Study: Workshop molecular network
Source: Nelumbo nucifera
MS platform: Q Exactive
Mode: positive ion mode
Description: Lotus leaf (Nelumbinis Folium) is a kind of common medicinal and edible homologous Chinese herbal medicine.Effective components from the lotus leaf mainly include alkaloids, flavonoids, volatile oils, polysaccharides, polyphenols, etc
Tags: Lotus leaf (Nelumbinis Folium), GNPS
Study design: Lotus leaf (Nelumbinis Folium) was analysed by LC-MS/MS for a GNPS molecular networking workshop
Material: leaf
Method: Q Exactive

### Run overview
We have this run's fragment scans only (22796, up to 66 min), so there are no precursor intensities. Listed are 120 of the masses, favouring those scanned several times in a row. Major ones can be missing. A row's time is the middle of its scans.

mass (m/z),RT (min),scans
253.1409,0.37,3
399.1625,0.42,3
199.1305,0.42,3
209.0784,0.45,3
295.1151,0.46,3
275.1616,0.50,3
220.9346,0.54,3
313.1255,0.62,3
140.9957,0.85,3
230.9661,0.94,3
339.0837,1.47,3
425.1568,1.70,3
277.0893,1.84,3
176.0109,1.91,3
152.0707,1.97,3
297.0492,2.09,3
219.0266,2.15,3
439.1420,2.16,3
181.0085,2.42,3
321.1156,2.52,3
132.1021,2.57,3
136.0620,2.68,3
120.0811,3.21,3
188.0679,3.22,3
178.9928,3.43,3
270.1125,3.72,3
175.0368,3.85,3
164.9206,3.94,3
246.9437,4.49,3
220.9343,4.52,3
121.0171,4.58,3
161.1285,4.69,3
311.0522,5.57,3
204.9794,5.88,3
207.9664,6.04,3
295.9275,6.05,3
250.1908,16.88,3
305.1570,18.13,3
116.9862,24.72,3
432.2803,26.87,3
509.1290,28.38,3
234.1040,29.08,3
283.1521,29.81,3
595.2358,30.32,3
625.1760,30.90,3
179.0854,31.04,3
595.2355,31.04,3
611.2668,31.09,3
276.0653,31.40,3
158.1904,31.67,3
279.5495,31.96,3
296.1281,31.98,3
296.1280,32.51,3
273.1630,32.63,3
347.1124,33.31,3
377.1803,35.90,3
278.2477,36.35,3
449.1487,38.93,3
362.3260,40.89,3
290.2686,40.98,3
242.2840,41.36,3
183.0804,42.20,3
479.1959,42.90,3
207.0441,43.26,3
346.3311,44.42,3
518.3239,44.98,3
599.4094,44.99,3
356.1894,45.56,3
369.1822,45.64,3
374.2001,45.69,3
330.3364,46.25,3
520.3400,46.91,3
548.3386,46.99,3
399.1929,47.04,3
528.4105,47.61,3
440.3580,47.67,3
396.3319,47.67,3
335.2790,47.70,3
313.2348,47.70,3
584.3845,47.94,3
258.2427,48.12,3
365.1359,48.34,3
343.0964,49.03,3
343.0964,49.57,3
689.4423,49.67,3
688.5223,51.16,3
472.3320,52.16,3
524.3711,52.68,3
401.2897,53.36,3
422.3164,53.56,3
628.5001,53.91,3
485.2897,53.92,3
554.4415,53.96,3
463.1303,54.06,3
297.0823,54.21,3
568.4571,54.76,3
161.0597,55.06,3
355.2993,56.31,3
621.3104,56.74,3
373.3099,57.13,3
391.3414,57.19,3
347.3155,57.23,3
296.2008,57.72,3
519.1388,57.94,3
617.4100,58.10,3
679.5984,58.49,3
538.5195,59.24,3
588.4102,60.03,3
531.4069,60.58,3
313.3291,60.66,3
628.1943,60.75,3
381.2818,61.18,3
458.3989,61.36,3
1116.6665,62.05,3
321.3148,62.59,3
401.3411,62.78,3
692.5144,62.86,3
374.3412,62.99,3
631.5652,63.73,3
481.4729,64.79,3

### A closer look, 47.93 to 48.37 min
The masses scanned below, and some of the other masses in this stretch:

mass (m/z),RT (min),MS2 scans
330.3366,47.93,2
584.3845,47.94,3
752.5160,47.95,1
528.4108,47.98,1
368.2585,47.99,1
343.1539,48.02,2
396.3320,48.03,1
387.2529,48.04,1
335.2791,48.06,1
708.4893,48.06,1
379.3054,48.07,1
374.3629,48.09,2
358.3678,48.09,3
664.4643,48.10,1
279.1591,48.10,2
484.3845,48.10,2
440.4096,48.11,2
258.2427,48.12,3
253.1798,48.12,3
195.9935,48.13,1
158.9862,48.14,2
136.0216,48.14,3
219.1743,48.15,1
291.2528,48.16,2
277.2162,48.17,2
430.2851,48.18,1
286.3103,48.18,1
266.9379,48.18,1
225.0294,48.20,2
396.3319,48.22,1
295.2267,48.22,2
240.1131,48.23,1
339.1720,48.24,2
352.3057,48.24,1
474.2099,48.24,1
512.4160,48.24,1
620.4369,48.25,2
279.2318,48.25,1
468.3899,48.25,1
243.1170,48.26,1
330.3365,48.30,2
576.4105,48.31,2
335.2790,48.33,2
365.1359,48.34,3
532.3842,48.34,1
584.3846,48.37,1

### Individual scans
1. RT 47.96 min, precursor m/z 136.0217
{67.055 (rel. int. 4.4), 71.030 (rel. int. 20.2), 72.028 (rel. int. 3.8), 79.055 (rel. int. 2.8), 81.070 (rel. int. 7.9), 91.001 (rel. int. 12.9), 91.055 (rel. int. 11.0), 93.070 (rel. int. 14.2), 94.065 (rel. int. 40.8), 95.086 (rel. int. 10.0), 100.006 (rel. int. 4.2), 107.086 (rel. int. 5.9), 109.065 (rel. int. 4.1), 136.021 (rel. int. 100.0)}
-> Best ion formula, uncertain: C7H6NS+. The call may need more than this one scan.

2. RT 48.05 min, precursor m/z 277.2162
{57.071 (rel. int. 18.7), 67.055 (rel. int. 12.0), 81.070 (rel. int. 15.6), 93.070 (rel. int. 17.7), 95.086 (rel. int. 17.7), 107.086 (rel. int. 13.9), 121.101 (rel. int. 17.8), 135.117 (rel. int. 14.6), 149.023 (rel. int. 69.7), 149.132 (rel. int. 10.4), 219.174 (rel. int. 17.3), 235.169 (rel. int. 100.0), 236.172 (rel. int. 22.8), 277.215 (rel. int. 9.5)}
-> Composition C18H29O2+; not identified further. (p = 1.00).
Peak formulas, by exact mass: 57.071: C4H9+; 67.055: C5H7+; 81.070: C6H9+; 93.070: C7H9+; 95.086: C7H11+; 107.086: C8H11+; 121.101: C9H13+; 135.117: C10H15+; 149.132: C11H17+; 219.174: C15H23O+ (loss of C3H6O); 235.169: C15H23O2+ (loss of C3H6); 277.215: C18H29O2+ (precursor)

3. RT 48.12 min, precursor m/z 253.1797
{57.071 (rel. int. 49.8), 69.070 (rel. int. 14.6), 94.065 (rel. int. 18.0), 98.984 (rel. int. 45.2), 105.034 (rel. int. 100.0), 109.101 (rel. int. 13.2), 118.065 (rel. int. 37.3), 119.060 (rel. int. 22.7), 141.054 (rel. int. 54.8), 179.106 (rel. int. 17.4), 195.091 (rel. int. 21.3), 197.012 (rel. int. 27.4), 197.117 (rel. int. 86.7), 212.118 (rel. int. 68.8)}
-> Likely formula C15H24O3 ([M+H]+, ion C15H25O3+). (p = 0.73).
Peak formulas, by exact mass: 57.071: C4H9+; 69.070: C5H9+; 105.034: C7H5O+; 109.101: C8H13+; 141.054: C7H9O3+; 179.106: C11H15O2+ (loss of C4H10O); 197.117: C11H17O3+ (loss of C4H8)

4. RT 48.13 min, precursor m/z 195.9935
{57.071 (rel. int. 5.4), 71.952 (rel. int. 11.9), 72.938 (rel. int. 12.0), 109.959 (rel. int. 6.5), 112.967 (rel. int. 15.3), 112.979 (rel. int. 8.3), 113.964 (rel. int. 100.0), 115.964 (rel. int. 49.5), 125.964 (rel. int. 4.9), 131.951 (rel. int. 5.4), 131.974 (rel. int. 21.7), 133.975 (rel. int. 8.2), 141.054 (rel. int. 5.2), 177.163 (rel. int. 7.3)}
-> Likely inorganic or metal-containing ion. (p = 0.80)

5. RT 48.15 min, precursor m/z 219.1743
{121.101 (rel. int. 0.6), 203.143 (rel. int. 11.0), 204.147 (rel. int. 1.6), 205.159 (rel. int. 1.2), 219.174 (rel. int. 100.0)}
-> Composition C15H23O+; not identified further. May be an in-source fragment. (p = 0.99).
Peak formulas, by exact mass: 121.101: C9H13+ (loss of C6H10O); 203.143: C14H19O+ (loss of CH4); 205.159: C14H21O+ (loss of CH2); 219.174: C15H23O+ (precursor)

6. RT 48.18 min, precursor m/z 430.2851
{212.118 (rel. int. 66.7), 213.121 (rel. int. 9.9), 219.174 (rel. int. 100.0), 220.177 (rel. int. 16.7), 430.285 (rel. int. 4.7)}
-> Best ion formula, uncertain: C28H36N3O+. (p = 0.63).
Peak formulas, by exact mass: 212.118: C13H14N3+; 219.174: C15H23O+; 430.285: C28H36N3O+ (precursor)
Structure candidates for C28H35N3O [M+H]+, most likely first: 13% CC(C)(C)c1cc(CNC(=Nc2ccccc2)Nc2ccccc2)cc(C(C)(C)C)c1O (in silico); 87% other

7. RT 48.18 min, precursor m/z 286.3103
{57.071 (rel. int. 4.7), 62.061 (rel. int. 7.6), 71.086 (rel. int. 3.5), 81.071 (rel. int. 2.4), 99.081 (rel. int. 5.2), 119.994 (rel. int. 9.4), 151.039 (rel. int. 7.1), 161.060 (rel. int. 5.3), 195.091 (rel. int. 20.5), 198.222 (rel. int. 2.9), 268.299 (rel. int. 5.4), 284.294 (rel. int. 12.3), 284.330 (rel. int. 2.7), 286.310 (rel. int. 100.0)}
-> Best ion formula, uncertain: C18H40NO+.

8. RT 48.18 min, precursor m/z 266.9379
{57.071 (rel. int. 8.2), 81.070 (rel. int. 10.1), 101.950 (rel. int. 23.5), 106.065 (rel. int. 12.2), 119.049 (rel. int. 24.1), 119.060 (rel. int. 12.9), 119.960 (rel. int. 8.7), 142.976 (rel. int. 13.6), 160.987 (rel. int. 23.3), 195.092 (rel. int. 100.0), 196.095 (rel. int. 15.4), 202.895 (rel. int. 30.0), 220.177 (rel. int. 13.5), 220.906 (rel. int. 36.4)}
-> No formula scored well. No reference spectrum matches.

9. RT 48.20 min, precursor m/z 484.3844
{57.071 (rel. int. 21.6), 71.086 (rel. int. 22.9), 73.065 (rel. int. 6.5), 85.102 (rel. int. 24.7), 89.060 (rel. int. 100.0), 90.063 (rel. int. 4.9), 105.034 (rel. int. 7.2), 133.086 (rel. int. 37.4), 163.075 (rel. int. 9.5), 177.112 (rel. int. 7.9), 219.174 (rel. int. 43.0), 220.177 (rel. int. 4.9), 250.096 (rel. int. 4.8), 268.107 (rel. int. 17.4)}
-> [M+NH4]+ of C24H50O8; a weak lead is CCCCCCCCCCOCCOCCOCCOCCOCCOCCOCCO or something close to it. (p = 0.61). Class: Organooxygen compounds.
Peak formulas, by exact mass: 57.071: C4H9+; 71.086: C5H11+; 73.065: C4H9O+; 85.102: C6H13+; 89.060: C4H9O2+; 105.034: C7H5O+; 133.086: C6H13O3+; 163.075: C10H11O2+; 177.112: C8H17O4+; 219.174: C15H23O+

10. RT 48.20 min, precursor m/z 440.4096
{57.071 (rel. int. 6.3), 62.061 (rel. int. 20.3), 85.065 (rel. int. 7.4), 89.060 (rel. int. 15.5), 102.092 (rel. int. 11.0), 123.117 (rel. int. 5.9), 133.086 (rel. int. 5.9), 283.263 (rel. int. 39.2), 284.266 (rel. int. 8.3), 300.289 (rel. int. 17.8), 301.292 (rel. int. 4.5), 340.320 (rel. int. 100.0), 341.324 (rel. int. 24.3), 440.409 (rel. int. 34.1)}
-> Likely formula C27H53NO3 ([M+H]+, ion C27H54NO3+). (p = 0.95).
Peak formulas, by exact mass: 57.071: C4H9+; 62.061: C2H8NO+; 85.065: C5H9O+; 102.092: C5H12NO+; 123.117: C9H15+; 283.263: C18H35O2+; 340.320: C21H42NO2+; 440.409: C27H54NO3+ (precursor)
Structure candidates for C27H53NO3 [M+H]+, most likely first: 20% CCCCCCCCCCCCCCCC(=O)OCCN1C(C)(C)CC(O)CC1(C)C (in silico); 80% other

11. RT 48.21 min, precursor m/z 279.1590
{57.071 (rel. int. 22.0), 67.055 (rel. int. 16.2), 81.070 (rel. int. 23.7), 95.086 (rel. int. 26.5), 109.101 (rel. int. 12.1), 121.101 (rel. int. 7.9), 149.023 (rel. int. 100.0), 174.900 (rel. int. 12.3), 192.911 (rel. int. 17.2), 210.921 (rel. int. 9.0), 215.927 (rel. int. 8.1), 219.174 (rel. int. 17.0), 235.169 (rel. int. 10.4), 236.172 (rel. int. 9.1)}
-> Composition C16H23O4+; not identified further. (p = 1.00). Class: Benzene and substituted derivatives. May be an in-source fragment.
Peak formulas, by exact mass: 57.071: C4H9+; 67.055: C5H7+; 81.070: C6H9+; 95.086: C7H11+; 109.101: C8H13+; 121.101: C9H13+; 149.023: C8H5O3+; 235.169: C15H23O2+ (loss of CO2)

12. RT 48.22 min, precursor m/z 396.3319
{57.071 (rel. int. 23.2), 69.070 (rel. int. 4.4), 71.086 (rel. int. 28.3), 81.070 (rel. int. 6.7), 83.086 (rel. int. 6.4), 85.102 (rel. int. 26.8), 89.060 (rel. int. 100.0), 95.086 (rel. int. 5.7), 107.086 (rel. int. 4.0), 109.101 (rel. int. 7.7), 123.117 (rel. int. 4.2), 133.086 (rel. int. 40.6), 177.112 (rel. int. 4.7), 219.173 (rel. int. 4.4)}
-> Likely formula C20H42O6 ([M+NH4]+, ion C20H46NO6+). (p = 0.95). Class: Organooxygen compounds.
Peak formulas, by exact mass: 57.071: C4H9+; 69.070: C5H9+; 71.086: C5H11+; 81.070: C6H9+; 83.086: C6H11+; 85.102: C6H13+; 89.060: C4H9O2+; 95.086: C7H11+; 109.101: C8H13+; 123.117: C9H15+; 133.086: C6H13O3+; 177.112: C8H17O4+
Structure candidates for C20H42O6 [M+NH4]+, most likely first: 52% 2-[2-[2-[2-(2-decoxyethoxy)ethoxy]ethoxy]ethoxy]ethanol, CCCCCCCCCCOCCOCCOCCOCCOCCO; 6% CCCCC(C)CCCCOCCOCCOCCOCCOCCO; 5% CCCCCCC(C)CCOCCOCCOCCOCCOCCO; 4% CC(C)CCCCCCCOCCOCCOCCOCCOCCO; 4% CCCCCC(C)CCCOCCOCCOCCOCCOCCO; 29% other

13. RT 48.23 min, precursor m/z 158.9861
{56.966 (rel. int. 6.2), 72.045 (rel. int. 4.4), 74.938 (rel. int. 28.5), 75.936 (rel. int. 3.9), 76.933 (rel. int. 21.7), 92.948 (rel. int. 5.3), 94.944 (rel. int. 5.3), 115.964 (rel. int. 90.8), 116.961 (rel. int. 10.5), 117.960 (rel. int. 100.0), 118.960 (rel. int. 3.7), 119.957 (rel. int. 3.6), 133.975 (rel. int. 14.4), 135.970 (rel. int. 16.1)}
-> Likely inorganic or metal-containing ion. (p = 0.80)

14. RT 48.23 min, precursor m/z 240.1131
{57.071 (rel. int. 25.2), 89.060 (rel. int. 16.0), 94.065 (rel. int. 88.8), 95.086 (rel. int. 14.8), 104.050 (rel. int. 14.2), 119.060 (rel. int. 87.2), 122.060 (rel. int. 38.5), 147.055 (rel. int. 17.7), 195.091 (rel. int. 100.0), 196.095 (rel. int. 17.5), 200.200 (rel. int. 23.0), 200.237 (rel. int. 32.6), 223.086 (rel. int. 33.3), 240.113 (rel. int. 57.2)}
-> Likely formula C14H13N3O ([M+H]+, ion C14H14N3O+). (p = 0.95).
Peak formulas, by exact mass: 57.071: C4H9+; 94.065: C6H8N+; 104.050: C7H6N+; 119.060: C7H7N2+; 122.060: C7H8NO+; 147.055: C8H7N2O+ (loss of C6H7N); 195.091: C13H11N2+ (loss of CH3NO); 223.086: C14H11N2O+ (loss of NH3); 240.113: C14H14N3O+ (precursor)

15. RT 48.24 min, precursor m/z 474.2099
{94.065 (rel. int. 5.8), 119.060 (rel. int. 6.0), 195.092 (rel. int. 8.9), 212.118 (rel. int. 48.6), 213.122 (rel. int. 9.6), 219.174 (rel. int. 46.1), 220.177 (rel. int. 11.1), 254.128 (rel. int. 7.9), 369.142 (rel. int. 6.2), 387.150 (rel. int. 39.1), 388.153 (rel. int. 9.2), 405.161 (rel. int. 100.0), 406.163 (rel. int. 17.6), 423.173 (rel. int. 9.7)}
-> By mass alone: 119.060 C7H7N2+, 94.065 C6H8N+. No formula scored well. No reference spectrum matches.

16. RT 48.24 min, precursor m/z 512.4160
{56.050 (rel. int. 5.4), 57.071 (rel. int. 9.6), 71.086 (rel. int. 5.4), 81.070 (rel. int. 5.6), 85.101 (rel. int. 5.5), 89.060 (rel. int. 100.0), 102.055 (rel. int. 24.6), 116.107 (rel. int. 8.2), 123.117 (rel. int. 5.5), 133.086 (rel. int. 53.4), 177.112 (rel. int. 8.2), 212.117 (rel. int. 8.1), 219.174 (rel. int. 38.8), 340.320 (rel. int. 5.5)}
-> Best ion formula, uncertain: C26H58NO8+. (p = 0.68).
Peak formulas, by exact mass: 57.071: C4H9+; 71.086: C5H11+; 81.070: C6H9+; 85.101: C6H13+; 89.060: C4H9O2+; 123.117: C9H15+; 133.086: C6H13O3+; 177.112: C8H17O4+; 219.174: C15H23O+

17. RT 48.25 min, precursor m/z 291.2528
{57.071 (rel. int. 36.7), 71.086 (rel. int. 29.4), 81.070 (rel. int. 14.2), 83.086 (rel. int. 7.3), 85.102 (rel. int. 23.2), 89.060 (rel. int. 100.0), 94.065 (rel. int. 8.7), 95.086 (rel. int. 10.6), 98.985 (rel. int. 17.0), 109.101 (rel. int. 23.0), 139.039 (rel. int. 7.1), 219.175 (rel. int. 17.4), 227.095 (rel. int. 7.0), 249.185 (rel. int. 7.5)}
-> [M+H]+ of C16H34O4; a weak lead is 2-[2-(2-decoxyethoxy)ethoxy]ethanol, CCCCCCCCCCOCCOCCOCCO or something close to it. (p = 0.51). Class: Organooxygen compounds.
Peak formulas, by exact mass: 57.071: C4H9+; 71.086: C5H11+; 81.070: C6H9+; 83.086: C6H11+; 85.102: C6H13+; 95.086: C7H11+; 109.101: C8H13+
Structure candidates for C16H34O4 [M+H]+, most likely first: 25% 2-[2-(2-decoxyethoxy)ethoxy]ethanol, CCCCCCCCCCOCCOCCOCCO; 75% other

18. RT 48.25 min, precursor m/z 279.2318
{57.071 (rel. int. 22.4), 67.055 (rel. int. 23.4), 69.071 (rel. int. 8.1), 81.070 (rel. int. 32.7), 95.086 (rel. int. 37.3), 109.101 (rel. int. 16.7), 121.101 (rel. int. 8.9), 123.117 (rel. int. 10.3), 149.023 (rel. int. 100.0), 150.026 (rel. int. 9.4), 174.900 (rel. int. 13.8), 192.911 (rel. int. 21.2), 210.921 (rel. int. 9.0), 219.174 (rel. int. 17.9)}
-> Composition C18H31O2+; not identified further. (p = 1.00). Class: Fatty Acyls. May be an in-source fragment.
Peak formulas, by exact mass: 57.071: C4H9+; 67.055: C5H7+; 69.071: C5H9+; 81.070: C6H9+; 95.086: C7H11+; 109.101: C8H13+; 121.101: C9H13+; 123.117: C9H15+; 219.174: C15H23O+ (loss of C3H8O)

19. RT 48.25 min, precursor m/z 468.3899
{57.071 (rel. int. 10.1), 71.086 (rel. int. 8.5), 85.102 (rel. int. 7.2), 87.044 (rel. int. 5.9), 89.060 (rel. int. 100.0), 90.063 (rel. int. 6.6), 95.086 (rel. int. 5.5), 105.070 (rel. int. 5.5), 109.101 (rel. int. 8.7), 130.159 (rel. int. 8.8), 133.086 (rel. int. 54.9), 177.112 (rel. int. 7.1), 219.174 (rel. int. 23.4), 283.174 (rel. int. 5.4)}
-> Likely formula C24H50O7 ([M+NH4]+, ion C24H54NO7+). (p = 0.74). Class: Organooxygen compounds.
Peak formulas, by exact mass: 57.071: C4H9+; 71.086: C5H11+; 85.102: C6H13+; 87.044: C4H7O2+; 95.086: C7H11+; 105.070: C8H9+; 109.101: C8H13+; 219.174: C15H23O+
Structure candidates for C24H50O7 [M+NH4]+, most likely first: 31% Hexaethylene glycol monododecyl ether, CCCCCCCCCCCCOCCOCCOCCOCCOCCOCCO; 69% other

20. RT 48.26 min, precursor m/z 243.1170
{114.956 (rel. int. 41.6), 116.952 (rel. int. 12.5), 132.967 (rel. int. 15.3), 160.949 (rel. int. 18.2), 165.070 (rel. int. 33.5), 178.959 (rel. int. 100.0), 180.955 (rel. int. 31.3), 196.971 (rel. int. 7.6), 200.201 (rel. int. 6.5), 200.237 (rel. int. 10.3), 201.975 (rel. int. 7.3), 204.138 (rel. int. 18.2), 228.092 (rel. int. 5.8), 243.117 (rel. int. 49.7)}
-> Best ion formula, uncertain: C19H15+. The call may need more than this one scan. Some main peaks are unassigned, so the spectrum may be mixed.

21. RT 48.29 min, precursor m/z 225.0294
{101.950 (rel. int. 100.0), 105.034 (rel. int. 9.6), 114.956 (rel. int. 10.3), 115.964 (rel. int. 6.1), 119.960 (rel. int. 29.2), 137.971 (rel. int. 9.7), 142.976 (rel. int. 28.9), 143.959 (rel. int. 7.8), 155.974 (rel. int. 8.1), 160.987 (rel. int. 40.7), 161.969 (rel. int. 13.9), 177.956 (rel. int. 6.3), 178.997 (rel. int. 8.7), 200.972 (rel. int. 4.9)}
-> Likely inorganic or metal-containing ion. (p = 0.80)

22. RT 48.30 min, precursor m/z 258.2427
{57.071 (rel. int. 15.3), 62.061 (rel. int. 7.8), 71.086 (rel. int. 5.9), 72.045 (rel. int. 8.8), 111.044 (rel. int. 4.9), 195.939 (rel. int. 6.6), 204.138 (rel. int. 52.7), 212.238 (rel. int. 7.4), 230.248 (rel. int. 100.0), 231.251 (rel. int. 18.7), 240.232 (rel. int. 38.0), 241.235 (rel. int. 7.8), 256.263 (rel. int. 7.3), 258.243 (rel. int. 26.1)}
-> Likely formula C15H31NO2 ([M+H]+, ion C15H32NO2+). (p = 0.83).
Peak formulas, by exact mass: 57.071: C4H9+; 62.061: C2H8NO+; 71.086: C5H11+; 72.045: C3H6NO+; 212.238: C14H30N+ (loss of CH2O2); 230.248: C14H32NO+ (loss of CO); 240.232: C15H30NO+ (loss of H2O); 258.243: C15H32NO2+ (precursor)

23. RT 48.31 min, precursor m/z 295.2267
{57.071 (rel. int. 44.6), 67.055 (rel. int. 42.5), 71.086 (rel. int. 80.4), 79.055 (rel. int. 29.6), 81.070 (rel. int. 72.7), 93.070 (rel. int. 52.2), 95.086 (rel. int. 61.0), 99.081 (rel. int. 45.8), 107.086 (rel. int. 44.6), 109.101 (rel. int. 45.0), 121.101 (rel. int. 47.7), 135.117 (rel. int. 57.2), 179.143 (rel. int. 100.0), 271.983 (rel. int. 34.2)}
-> Likely formula C18H30O3 ([M+H]+, ion C18H31O3+). (p = 0.90). Class: Fatty Acyls.
Peak formulas, by exact mass: 57.071: C4H9+; 67.055: C5H7+; 71.086: C5H11+; 79.055: C6H7+; 81.070: C6H9+; 93.070: C7H9+; 95.086: C7H11+; 99.081: C6H11O+; 107.086: C8H11+; 109.101: C8H13+; 121.101: C9H13+; 135.117: C10H15+; 179.143: C12H19O+

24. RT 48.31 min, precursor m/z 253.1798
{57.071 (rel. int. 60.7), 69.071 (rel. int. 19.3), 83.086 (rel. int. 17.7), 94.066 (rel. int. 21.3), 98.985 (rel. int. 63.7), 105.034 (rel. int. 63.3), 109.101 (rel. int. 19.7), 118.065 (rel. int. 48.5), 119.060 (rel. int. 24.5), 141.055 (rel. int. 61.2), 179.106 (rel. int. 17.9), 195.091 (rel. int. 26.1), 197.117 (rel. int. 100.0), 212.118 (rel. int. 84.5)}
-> Likely formula C15H24O3 ([M+H]+, ion C15H25O3+). (p = 0.74).
Peak formulas, by exact mass: 57.071: C4H9+; 69.071: C5H9+; 83.086: C6H11+; 105.034: C7H5O+; 109.101: C8H13+; 141.055: C7H9O3+; 179.106: C11H15O2+ (loss of C4H10O); 197.117: C11H17O3+ (loss of C4H8)

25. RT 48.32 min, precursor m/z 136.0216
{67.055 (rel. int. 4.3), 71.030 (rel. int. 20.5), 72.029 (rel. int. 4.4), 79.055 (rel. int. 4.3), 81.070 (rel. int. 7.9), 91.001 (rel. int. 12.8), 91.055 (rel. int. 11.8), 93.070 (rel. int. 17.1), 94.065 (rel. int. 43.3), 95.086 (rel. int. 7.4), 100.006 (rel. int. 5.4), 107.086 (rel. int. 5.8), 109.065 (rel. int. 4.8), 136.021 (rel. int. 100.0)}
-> Best ion formula, uncertain: C7H6NS+. The call may need more than this one scan. Some main peaks are unassigned, so the spectrum may be mixed.

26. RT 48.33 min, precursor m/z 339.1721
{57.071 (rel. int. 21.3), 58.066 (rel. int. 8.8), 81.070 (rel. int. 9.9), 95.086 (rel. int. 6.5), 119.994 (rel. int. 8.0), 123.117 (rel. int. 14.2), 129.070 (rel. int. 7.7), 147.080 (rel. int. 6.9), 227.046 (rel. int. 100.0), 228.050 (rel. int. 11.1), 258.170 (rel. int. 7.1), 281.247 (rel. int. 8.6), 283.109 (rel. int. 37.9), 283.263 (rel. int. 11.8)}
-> Precursor loses C4H8 to 283.109. By mass alone: 147.080 C10H11O+, 129.070 C10H9+, 123.117 C9H15+, 95.086 C7H11+, 81.070 C6H9+. Tentative formulas, best first: C18H28O4P+ 0.11. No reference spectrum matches.

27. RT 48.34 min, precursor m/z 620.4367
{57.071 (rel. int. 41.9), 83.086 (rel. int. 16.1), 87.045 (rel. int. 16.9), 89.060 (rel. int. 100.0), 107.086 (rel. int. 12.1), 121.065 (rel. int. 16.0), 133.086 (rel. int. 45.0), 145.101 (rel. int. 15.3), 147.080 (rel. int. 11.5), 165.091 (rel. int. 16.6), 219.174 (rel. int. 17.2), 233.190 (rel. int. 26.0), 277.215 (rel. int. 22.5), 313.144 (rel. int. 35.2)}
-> Best ion formula, uncertain: C32H62NO10+. (p = 0.58).
Peak formulas, by exact mass: 57.071: C4H9+; 83.086: C6H11+; 87.045: C4H7O2+; 89.060: C4H9O2+; 107.086: C8H11+; 121.065: C8H9O+; 133.086: C6H13O3+; 145.101: C11H13+; 147.080: C10H11O+; 165.091: C10H13O2+; 219.174: C15H23O+; 233.190: C16H25O+; 313.144: C19H21O4+
Structure candidates for C32H58O10 [M+NH4]+, most likely first: 10% CCCCCCCCc1ccc(OCCOCCOCCOCCOCCOCCOCCOCCOCCO)cc1; 6% Igepal CA, CC(C)(C)CC(C)(C)c1ccc(OCCOCCOCCOCCOCCOCCOCCOCCOCCO)cc1; 84% other

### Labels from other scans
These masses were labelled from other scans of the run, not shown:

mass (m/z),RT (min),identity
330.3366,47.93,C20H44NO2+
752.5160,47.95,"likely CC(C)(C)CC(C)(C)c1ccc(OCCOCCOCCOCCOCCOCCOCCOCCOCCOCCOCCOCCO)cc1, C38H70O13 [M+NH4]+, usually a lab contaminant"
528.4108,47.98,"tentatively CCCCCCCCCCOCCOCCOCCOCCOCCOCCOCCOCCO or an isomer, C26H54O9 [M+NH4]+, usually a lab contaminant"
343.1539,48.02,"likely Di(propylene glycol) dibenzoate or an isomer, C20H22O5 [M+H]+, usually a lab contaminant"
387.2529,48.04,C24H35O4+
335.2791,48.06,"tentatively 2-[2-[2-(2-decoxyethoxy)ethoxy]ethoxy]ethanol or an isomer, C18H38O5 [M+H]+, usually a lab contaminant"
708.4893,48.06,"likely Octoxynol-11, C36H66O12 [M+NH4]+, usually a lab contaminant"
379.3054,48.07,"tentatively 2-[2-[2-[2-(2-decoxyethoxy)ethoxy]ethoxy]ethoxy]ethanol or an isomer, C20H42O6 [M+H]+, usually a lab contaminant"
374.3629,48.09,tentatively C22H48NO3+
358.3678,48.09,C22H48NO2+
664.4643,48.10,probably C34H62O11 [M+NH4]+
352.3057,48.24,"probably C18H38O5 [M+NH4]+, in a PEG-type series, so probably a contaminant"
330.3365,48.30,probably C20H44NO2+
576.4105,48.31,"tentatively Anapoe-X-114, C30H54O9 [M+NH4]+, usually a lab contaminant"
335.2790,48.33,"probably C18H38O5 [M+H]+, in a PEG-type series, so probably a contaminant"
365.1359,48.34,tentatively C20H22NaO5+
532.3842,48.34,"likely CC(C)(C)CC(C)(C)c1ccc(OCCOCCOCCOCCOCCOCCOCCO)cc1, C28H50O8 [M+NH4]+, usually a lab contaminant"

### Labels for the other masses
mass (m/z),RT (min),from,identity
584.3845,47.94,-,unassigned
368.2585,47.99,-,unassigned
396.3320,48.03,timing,"probably [M+NH4]+ of the molecule that gives 379.3054 (C20H42O6), usually a lab contaminant"
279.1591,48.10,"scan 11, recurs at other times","C16H23O4+ (perhaps background, or a peak's tail)"
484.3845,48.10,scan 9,"tentatively CCCCCCCCCCOCCOCCOCCOCCOCCOCCOCCO or an isomer, C24H50O8 [M+NH4]+, usually a lab contaminant"
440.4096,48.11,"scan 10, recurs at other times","probably C27H53NO3 [M+H]+ (perhaps background, or a peak's tail)"
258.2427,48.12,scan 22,probably C15H31NO2 [M+H]+
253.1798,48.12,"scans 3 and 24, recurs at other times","probably C15H24O3 [M+H]+ (perhaps background, or a peak's tail)"
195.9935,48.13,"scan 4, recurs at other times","probably an inorganic or metal-containing ion (perhaps background, or a peak's tail)"
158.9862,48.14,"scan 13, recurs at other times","probably an inorganic or metal-containing ion (perhaps background, or a peak's tail)"
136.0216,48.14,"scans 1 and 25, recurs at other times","tentatively C7H6NS+ (perhaps background, or a peak's tail)"
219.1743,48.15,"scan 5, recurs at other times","C15H23O+ (perhaps background, or a peak's tail)"
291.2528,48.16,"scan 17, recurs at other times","tentatively 2-[2-(2-decoxyethoxy)ethoxy]ethanol or an isomer, C16H34O4 [M+H]+, usually a lab contaminant (perhaps background, or a peak's tail)"
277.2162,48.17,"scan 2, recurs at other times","C18H29O2+ (perhaps background, or a peak's tail)"
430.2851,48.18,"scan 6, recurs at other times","tentatively C28H36N3O+ (perhaps background, or a peak's tail)"
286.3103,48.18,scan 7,tentatively C18H40NO+
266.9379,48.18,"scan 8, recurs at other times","unassigned (perhaps background, or a peak's tail)"
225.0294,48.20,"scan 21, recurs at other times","probably an inorganic or metal-containing ion (perhaps background, or a peak's tail)"
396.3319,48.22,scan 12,"probably C20H42O6 [M+NH4]+, in a PEG-type series, so probably a contaminant"
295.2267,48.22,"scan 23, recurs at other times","probably C18H30O3 [M+H]+ (perhaps background, or a peak's tail)"
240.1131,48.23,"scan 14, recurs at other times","probably C14H13N3O [M+H]+ (perhaps background, or a peak's tail)"
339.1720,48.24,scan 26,unassigned
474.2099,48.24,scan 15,unassigned
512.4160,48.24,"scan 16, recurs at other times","tentatively C26H58NO8+ (perhaps background, or a peak's tail)"
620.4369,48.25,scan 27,tentatively C32H62NO10+
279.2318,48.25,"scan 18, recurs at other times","C18H31O2+ (perhaps background, or a peak's tail)"
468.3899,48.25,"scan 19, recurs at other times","probably C24H50O7 [M+NH4]+ (perhaps background, or a peak's tail)"
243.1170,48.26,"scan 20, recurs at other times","tentatively C19H15+ (the spectrum may be mixed) (perhaps background, or a peak's tail)"
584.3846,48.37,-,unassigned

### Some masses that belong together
- At 48.07 min, 2 masses probably come from one molecule, tentatively 2-[2-[2-[2-(2-decoxyethoxy)ethoxy]ethoxy]ethoxy]ethanol or an isomer (C20H42O6), usually a lab contaminant: 379.3054 [M+H]+ and 396.3320 [M+NH4]+.